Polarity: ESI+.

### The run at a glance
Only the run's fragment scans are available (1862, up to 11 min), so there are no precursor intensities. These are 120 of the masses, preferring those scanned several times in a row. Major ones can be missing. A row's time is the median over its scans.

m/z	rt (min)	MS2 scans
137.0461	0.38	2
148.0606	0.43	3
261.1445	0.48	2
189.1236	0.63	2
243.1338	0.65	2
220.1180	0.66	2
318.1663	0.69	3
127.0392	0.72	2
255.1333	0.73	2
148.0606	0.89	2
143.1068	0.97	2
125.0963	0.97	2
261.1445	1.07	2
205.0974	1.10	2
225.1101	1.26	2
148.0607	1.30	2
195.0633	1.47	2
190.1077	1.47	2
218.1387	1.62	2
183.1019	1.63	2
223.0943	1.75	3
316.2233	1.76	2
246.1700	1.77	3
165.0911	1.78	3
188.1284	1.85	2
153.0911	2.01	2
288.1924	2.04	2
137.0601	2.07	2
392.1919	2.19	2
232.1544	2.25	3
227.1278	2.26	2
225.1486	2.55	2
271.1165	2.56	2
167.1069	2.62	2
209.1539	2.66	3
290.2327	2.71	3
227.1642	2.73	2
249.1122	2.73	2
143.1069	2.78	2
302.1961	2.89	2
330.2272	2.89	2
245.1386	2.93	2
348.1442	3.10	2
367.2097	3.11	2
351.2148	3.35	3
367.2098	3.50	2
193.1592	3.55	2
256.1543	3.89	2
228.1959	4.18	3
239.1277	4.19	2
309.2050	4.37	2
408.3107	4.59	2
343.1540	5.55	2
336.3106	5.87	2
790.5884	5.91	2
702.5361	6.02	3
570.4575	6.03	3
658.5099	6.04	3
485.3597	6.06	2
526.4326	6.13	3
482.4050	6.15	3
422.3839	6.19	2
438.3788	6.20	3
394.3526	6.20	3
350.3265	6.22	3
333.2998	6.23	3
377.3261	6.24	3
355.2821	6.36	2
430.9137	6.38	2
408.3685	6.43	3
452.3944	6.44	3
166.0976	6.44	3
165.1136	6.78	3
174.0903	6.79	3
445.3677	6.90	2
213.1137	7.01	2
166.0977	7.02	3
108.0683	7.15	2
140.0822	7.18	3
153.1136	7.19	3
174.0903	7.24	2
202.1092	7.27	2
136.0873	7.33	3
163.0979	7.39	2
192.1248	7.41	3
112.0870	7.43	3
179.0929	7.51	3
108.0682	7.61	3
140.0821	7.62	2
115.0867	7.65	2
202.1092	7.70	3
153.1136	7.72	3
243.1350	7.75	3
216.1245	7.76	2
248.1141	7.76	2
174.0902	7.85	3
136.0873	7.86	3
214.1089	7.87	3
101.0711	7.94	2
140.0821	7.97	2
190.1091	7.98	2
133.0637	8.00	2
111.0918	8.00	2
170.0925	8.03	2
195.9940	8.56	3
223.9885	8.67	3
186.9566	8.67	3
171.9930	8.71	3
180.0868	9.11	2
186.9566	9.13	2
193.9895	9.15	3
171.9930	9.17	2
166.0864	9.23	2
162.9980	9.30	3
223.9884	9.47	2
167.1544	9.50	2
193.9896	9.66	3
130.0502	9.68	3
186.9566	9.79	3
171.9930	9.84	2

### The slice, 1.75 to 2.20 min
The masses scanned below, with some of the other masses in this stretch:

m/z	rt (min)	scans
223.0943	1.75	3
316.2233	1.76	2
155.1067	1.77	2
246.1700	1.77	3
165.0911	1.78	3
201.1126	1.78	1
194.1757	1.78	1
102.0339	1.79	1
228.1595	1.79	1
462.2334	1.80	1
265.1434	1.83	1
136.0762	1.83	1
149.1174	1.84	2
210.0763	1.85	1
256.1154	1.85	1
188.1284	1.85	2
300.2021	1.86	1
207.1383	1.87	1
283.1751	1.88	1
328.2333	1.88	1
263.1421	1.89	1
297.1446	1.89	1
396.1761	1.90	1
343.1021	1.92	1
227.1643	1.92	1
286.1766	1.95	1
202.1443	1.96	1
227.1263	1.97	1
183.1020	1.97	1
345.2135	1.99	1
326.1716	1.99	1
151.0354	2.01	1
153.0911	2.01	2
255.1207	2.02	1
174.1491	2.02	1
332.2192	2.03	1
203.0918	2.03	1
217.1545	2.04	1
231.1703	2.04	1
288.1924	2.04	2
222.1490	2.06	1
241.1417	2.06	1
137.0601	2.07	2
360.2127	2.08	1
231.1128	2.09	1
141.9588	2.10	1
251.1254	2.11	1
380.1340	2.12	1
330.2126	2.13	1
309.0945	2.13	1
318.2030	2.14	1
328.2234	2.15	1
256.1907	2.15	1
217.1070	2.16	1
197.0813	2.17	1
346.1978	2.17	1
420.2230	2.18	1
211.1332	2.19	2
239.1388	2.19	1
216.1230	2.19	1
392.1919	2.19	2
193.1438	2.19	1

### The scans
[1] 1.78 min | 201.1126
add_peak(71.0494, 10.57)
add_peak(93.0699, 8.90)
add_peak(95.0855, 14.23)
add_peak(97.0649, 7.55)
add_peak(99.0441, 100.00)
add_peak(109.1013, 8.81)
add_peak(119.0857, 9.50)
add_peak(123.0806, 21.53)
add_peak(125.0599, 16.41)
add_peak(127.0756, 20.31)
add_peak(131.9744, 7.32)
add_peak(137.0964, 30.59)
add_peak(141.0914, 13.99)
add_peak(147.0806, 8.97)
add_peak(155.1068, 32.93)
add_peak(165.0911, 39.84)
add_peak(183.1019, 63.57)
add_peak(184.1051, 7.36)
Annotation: The ion is C10H17O4+. (p = 1.00)

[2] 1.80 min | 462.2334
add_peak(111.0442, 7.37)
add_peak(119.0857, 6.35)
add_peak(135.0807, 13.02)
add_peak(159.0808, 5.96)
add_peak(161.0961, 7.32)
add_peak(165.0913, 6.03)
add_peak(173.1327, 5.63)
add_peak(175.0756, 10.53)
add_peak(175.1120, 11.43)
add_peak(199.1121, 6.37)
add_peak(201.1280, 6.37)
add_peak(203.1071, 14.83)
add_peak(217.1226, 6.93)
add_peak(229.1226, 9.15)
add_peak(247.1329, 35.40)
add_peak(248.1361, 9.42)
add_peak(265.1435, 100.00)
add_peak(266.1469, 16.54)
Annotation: Ion C21H36NO10+, likely [M+NH4]+ of C21H32O10; structure open. (p = 0.96). Likely class: Prenol lipids.
Structure candidates for C21H32O10 [M+NH4]+, most likely first:
- dihydrophaseic acid 4-O-glucoside, CC(C=CC1(O)C2(C)COC1(C)CC(OC1OC(CO)C(O)C(O)C1O)C2)=CC(=O)O: 0.27
- CC1C2(OC3OC(CO)C(O)C(O)C3O)CC34CC(=O)OC3(CC(O)C4C)C1(C)CO2: 0.05
- none of these: 0.68

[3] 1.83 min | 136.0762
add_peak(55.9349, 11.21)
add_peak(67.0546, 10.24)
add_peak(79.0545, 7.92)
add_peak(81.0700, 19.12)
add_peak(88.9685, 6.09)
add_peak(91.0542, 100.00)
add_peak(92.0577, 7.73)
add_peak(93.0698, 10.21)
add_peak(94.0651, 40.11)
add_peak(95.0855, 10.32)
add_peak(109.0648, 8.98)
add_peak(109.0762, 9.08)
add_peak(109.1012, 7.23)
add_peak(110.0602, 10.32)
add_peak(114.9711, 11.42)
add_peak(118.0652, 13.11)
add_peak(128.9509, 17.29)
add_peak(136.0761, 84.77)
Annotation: The ion is C8H10NO+. (p = 0.92)

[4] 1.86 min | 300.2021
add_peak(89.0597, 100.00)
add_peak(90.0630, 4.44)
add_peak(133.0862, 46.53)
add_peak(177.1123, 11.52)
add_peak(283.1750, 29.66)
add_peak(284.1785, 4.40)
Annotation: [M+NH4]+ of C12H26O7: Hexaethylene glycol, OCCOCCOCCOCCOCCOCCO. (p = 0.94). Likely class: Organooxygen compounds.
Structure candidates for C12H26O7 [M+NH4]+, most likely first:
- Hexaethylene glycol, OCCOCCOCCOCCOCCOCCO: 0.94
- none of these: 0.06

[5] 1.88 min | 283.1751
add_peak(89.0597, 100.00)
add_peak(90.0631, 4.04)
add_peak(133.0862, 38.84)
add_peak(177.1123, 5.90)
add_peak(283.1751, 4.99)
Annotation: Appears at about the same time as scan 4, and the two masses fit one molecule, C12H26O7, as [M+NH4]+ there and [M+H]+ here. [M+H]+ of Hexaethylene glycol (C12H26O7); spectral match. OCCOCCOCCOCCOCCOCCO. Belongs to Organic oxygen compounds > Organooxygen compounds.

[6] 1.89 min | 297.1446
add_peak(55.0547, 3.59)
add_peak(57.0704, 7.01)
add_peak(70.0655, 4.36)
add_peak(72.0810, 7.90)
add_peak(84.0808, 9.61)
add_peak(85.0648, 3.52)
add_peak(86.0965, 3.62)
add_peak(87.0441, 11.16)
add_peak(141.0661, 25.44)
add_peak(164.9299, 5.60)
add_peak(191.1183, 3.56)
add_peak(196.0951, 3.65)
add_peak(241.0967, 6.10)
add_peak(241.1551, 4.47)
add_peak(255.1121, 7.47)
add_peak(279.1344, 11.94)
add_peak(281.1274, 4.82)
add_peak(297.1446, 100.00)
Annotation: Tentative composition C14H21N2O5+. (p = 0.80)

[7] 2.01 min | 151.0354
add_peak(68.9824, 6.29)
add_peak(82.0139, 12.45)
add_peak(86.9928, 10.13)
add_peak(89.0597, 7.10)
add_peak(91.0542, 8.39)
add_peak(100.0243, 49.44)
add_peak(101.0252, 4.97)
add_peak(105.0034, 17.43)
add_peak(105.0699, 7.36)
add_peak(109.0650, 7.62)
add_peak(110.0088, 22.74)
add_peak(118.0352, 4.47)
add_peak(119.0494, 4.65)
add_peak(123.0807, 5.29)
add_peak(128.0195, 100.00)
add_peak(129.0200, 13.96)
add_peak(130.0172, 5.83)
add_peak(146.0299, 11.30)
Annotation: Likely magnesium adduct ion: MgC5H7N2O2+. (p = 0.79)

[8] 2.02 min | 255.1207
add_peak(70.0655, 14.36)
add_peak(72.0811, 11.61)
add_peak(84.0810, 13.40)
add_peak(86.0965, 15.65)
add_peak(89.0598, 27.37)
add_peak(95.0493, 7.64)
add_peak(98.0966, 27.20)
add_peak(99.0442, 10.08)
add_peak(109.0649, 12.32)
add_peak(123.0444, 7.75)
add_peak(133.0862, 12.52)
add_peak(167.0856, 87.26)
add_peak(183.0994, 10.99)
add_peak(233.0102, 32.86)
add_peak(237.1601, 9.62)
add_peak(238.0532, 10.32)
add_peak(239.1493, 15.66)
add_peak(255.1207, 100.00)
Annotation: By mass alone: 98.0966 C6H12N+, 89.0598 C4H9O2+, 86.0965 C5H12N+, 84.0810 C5H10N+, 70.0655 C4H8N+. Formula: undetermined. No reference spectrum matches.

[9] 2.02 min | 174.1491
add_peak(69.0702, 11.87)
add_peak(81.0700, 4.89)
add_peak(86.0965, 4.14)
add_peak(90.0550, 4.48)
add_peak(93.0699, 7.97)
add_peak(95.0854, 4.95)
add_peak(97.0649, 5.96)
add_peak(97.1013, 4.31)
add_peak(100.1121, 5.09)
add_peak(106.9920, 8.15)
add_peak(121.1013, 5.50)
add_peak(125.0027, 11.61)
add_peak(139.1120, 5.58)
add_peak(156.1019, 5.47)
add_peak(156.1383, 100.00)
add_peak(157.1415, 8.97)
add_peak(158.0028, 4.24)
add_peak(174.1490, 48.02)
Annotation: Precursor loses H2O to 156.1383. [M+H]+ of C9H19NO2; best candidate, uncertain: 9-aminononanoic acid, NCCCCCCCCC(=O)O. (p = 0.65).
Structure candidates for C9H19NO2 [M+H]+, most likely first:
- 9-aminononanoic acid, NCCCCCCCCC(=O)O: 0.65
- none of these: 0.35

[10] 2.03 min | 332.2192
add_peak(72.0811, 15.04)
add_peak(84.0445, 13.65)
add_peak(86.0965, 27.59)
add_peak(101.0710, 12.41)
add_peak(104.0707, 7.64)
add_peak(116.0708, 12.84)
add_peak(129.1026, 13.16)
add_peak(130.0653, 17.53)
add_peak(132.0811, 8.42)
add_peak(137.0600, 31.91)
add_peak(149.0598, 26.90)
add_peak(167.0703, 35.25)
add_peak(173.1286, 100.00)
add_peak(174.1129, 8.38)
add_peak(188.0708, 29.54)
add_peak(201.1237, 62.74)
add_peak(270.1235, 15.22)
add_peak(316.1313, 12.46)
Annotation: Ion C15H30N3O5+, likely [M+H]+ of C15H29N3O5; structure open. (p = 0.80).
Structure candidates for C15H29N3O5 [M+H]+, most likely first:
- Thr-Val-Leu, CC(C)CC(NC(=O)C(NC(=O)C(N)C(C)O)C(C)C)C(=O)O: 0.15
- Thr-Val-Ile, CCC(C)C(NC(=O)C(NC(=O)C(N)C(C)O)C(C)C)C(=O)O: 0.09
- none of these: 0.76

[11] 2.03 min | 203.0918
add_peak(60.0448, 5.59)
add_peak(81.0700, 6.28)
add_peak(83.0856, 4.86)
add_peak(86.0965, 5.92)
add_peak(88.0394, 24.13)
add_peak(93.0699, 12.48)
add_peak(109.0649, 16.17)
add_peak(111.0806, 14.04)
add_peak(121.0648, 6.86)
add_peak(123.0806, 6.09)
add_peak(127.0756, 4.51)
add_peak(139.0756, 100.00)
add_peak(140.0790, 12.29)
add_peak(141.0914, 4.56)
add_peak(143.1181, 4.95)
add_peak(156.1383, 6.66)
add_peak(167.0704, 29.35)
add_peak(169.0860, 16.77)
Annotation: Precursor loses 2 H2O to 167.0704, CH2O2 + H2O to 139.0756. Tentative composition C9H15O5+. (p = 0.56)

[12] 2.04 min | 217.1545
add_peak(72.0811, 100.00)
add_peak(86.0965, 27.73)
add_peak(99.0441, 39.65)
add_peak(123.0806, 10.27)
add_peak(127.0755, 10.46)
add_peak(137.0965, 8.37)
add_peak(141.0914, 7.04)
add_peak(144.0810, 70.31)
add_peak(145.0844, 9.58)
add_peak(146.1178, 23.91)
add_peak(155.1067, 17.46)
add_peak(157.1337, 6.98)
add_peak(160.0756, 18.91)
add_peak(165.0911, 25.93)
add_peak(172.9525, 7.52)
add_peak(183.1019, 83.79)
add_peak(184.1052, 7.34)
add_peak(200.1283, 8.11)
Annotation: Ion C10H21N2O3+, likely [M+H]+ of C10H20N2O3; structure open. (p = 0.84) Likely class: Carboxylic acids and derivatives.

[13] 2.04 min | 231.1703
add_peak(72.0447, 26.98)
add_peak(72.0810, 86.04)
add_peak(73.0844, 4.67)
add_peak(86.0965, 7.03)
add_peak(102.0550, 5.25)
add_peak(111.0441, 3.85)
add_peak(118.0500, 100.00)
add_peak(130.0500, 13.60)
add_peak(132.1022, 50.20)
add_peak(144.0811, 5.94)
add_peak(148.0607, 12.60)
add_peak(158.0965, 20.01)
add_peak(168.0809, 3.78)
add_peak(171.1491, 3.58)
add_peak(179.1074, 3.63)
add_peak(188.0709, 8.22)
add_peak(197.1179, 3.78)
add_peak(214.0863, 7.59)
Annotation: Ion C11H23N2O3+, likely [M+H]+ of C11H22N2O3; structure open. (p = 0.86). Likely class: Carboxylic acids and derivatives.
Structure candidates for C11H22N2O3 [M+H]+, most likely first:
- Valylleucine, CC(C)CC(NC(=O)C(N)C(C)C)C(=O)O: 0.15
- 2-[[(2S)-2-amino-3-methylbutanoyl]amino]hexanoic acid, CCCCC(NC(=O)C(N)C(C)C)C(=O)O: 0.08
- none of these: 0.77

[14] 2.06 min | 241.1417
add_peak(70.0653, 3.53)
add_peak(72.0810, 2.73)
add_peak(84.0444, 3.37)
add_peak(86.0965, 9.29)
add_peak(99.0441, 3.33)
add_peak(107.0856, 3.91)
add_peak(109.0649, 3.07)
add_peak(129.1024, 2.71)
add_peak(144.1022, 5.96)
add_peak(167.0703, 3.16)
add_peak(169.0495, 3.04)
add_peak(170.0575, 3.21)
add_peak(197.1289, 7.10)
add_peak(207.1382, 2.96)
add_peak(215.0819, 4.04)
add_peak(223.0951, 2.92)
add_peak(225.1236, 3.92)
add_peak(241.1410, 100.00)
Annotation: By mass alone: 109.0649 C7H9O+, 107.0856 C8H11+, 99.0441 C5H7O2+, 86.0965 C5H12N+, 70.0653 C4H8N+. Formula: undetermined. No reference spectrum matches.

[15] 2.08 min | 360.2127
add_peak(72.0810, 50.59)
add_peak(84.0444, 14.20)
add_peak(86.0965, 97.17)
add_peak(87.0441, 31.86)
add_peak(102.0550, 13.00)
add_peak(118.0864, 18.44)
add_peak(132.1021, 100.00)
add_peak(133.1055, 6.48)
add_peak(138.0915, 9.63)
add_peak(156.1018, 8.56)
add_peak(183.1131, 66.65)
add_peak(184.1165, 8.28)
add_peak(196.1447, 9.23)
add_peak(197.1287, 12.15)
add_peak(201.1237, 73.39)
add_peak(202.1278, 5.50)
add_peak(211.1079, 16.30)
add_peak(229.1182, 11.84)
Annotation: Ion C16H30N3O6+, likely [M+H]+ of C16H29N3O6; structure open. (p = 0.89).
Structure candidates for C16H29N3O6 [M+H]+, most likely first:
- Glu-Val-Leu, CC(C)CC(NC(=O)C(NC(=O)C(N)CCC(=O)O)C(C)C)C(=O)O: 0.09
- Glu-Val-Ile, CCC(C)C(NC(=O)C(NC(=O)C(N)CCC(=O)O)C(C)C)C(=O)O: 0.03
- none of these: 0.88

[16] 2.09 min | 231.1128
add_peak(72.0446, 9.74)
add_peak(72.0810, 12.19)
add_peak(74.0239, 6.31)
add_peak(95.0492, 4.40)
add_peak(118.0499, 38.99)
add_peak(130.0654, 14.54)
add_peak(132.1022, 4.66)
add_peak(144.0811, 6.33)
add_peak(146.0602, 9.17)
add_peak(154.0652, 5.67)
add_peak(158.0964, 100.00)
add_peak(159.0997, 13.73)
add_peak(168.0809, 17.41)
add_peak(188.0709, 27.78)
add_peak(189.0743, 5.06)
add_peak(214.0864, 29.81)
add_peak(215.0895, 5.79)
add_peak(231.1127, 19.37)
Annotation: Precursor loses NH3 to 214.0864. [M+H]+ of C13H14N2O2; best candidate, uncertain: Tetrahydroharman-3-carboxylic acid, CC1NC(C(=O)O)Cc2c1[nH]c1ccccc21. (p = 0.53). Likely class: Harmala alkaloids.
Structure candidates for C13H14N2O2 [M+H]+, most likely first:
- Tetrahydroharman-3-carboxylic acid, CC1NC(C(=O)O)Cc2c1[nH]c1ccccc21: 0.53
- none of these: 0.47

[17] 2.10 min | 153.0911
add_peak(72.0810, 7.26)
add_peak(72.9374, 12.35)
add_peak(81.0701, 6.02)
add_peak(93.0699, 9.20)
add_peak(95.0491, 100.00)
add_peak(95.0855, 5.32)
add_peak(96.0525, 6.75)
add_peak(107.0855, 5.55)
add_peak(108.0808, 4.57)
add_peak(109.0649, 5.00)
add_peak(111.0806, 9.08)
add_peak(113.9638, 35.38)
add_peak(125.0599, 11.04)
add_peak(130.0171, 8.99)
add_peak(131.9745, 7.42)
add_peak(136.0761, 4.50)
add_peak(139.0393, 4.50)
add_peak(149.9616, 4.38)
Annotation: Precursor loses C2H4 to 125.0599. Ion C9H13O2+, likely [M+H]+ of C9H12O2; structure open. (p = 0.90)

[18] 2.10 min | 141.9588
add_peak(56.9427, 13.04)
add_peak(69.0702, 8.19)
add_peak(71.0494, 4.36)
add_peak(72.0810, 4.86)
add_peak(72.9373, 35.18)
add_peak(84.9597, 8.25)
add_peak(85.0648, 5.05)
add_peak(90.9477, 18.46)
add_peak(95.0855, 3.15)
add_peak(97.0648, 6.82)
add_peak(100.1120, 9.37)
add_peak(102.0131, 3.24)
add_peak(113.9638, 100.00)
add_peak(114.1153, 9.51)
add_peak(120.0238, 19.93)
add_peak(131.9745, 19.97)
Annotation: Reads as inorganic or metal-containing ion. (p = 0.80)

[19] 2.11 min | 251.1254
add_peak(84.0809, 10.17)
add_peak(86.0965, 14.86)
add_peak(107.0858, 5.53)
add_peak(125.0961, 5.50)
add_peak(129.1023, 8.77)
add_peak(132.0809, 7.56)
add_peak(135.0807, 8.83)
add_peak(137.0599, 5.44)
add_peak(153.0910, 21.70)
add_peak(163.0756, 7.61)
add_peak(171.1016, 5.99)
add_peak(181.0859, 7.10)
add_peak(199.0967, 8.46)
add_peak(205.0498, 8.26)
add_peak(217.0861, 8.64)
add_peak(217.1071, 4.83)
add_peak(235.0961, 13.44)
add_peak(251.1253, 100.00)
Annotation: By mass alone: 171.1016 C9H15O3+, 132.0809 C9H10N+, 129.1023 C6H13N2O+, 86.0965 C5H12N+, 84.0809 C5H10N+. Formula: undetermined. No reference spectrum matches.

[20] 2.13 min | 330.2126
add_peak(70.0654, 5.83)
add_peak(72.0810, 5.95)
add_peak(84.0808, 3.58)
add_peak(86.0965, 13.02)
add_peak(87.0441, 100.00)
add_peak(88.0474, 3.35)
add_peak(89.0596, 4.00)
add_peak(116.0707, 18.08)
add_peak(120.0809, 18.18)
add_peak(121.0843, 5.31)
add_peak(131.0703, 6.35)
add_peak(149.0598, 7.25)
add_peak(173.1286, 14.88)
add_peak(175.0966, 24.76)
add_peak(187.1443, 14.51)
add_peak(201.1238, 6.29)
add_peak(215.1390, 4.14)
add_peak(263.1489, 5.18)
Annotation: Tentative composition C14H28N5O4+. The call may need more than this one scan. (p = 0.53)

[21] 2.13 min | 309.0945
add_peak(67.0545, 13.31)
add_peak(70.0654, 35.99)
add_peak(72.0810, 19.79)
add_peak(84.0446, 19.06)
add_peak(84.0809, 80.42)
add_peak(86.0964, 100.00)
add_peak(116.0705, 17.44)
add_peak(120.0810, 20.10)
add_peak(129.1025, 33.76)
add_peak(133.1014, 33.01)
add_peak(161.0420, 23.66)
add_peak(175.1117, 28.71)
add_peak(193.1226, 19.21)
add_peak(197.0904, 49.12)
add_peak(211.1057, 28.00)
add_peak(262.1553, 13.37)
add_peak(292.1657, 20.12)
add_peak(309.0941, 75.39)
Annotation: By mass alone: 129.1025 C6H13N2O+, 120.0810 C8H10N+, 86.0964 C5H12N+, 84.0809 C5H10N+, 70.0654 C4H8N+. Formula candidates: C11H13N6O5+, score 0.08. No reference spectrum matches.

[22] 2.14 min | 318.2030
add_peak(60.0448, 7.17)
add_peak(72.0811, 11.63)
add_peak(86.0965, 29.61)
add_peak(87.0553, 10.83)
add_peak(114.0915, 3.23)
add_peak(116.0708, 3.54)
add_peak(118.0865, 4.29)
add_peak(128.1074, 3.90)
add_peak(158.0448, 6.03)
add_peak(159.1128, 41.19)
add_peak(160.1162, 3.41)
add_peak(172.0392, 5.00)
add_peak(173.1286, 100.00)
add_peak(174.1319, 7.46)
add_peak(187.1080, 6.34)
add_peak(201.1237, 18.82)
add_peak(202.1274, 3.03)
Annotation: Ion C14H28N3O5+, likely [M+H]+ of C14H27N3O5; structure open. (p = 0.97). Likely class: Carboxylic acids and derivatives.
Structure candidates for C14H27N3O5 [M+H]+, most likely first:
- Ser-Val-Ile, CCC(C)C(NC(=O)C(NC(=O)C(N)CO)C(C)C)C(=O)O: 0.20
- Ser-Val-Leu, CC(C)CC(NC(=O)C(NC(=O)C(N)CO)C(C)C)C(=O)O: 0.15
- Ser-Leu-Val, CC(C)CC(NC(=O)C(N)CO)C(=O)NC(C(=O)O)C(C)C: 0.07
- none of these: 0.58

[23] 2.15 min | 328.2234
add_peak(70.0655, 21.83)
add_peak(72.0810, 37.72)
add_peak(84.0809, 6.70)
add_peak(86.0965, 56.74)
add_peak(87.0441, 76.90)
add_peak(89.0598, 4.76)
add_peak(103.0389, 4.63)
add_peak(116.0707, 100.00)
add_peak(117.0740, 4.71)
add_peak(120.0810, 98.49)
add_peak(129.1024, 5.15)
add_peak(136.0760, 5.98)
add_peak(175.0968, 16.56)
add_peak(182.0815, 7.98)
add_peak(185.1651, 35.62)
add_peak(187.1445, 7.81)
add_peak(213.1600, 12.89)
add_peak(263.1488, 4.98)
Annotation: Ion C16H30N3O4+, likely [M+H]+ of C16H29N3O4; structure open. (p = 0.96). Likely class: Carboxylic acids and derivatives.
Structure candidates for C16H29N3O4 [M+H]+, most likely first:
- Val-Ile-Pro, CCC(C)C(NC(=O)C(N)C(C)C)C(=O)N1CCCC1C(=O)O: 0.15
- Val-Leu-Pro, CC(C)CC(NC(=O)C(N)C(C)C)C(=O)N1CCCC1C(=O)O: 0.14
- Leu-Val-Pro, CC(C)CC(N)C(=O)NC(C(=O)N1CCCC1C(=O)O)C(C)C: 0.08
- Ile-Val-Pro, CCC(C)C(N)C(=O)NC(C(=O)N1CCCC1C(=O)O)C(C)C: 0.05
- none of these: 0.58

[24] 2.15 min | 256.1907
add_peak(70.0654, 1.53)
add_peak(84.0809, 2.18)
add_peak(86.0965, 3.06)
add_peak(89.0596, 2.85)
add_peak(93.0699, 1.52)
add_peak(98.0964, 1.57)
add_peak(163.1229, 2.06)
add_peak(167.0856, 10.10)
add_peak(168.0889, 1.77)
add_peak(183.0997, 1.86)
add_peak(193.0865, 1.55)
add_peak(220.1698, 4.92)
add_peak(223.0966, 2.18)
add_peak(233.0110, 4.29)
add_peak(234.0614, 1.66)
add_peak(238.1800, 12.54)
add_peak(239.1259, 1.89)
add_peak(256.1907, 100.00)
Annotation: Precursor loses H2O to 238.1800, 2 H2O to 220.1698. Tentative composition C14H26NO3+. (p = 0.89)

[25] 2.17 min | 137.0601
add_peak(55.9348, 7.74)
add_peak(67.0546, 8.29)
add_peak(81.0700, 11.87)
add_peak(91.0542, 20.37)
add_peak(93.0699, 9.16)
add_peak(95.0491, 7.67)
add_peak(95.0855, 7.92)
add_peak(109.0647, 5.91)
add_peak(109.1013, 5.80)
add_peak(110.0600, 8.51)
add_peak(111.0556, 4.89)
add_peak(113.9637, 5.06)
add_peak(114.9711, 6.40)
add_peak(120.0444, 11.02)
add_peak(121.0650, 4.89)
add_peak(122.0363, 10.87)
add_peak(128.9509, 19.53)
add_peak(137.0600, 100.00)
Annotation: Precursor loses CO to 109.0647, C2H2O to 95.0491, CO2 to 93.0699, CH2O2 to 91.0542. The ion is C8H9O2+. May be an in-source fragment.

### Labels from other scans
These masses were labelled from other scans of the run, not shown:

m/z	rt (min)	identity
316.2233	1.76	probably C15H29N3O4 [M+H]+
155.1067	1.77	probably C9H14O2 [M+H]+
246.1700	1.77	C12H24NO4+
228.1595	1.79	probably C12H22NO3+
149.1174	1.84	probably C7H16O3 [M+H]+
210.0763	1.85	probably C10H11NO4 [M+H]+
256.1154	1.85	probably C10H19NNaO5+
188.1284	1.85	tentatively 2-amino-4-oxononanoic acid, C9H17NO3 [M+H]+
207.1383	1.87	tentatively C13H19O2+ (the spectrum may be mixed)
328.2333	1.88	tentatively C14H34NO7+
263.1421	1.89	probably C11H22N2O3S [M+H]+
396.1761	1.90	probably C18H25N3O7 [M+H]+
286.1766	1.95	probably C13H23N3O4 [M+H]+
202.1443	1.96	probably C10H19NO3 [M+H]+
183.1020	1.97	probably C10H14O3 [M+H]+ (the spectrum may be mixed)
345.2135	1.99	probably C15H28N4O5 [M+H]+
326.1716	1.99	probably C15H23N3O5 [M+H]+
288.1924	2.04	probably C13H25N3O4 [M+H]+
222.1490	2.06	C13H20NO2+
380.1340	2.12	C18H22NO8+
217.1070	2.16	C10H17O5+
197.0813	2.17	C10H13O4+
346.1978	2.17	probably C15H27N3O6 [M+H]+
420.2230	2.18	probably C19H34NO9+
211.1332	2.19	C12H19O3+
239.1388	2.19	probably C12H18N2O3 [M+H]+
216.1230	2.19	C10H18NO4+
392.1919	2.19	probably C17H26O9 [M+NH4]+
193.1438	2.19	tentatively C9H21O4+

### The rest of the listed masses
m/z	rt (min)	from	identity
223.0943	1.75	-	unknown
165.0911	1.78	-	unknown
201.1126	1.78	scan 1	C10H17O4+
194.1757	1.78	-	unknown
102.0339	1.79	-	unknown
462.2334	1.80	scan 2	probably C21H32O10 [M+NH4]+
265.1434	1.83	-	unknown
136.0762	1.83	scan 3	C8H10NO+
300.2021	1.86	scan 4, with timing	probably [M+NH4]+ of the molecule that gives 283.1751 (putatively Hexaethylene glycol), usually a lab contaminant
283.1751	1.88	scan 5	putatively Hexaethylene glycol, C12H26O7 [M+H]+, usually a lab contaminant
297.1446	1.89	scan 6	tentatively C14H21N2O5+
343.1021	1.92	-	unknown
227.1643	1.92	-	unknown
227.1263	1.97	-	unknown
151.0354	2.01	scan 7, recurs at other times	probably a magnesium adduct ion (perhaps background, or a peak's tail)
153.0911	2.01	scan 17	probably C9H12O2 [M+H]+
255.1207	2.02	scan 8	unknown
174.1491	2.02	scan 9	tentatively 9-aminononanoic acid, C9H19NO2 [M+H]+
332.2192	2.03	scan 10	probably C15H29N3O5 [M+H]+
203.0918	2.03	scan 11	tentatively C9H15O5+
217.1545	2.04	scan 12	probably C10H20N2O3 [M+H]+
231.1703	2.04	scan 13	probably C11H22N2O3 [M+H]+
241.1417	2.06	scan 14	unknown
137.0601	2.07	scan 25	probably C8H9O2+
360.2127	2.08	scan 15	probably C16H29N3O6 [M+H]+
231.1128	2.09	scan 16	tentatively Tetrahydroharman-3-carboxylic acid, C13H14N2O2 [M+H]+
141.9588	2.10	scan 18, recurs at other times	probably an inorganic or metal-containing ion (perhaps background, or a peak's tail)
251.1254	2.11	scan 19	unknown
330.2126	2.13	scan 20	tentatively C14H28N5O4+
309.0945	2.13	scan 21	unknown
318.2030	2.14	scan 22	probably C14H27N3O5 [M+H]+
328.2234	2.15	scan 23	probably C16H29N3O4 [M+H]+
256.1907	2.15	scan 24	tentatively C14H26NO3+

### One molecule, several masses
- At 1.88 min, 2 masses probably come from one molecule, putatively Hexaethylene glycol (C12H26O7), usually a lab contaminant: 283.1751 [M+H]+ and 300.2021 [M+NH4]+.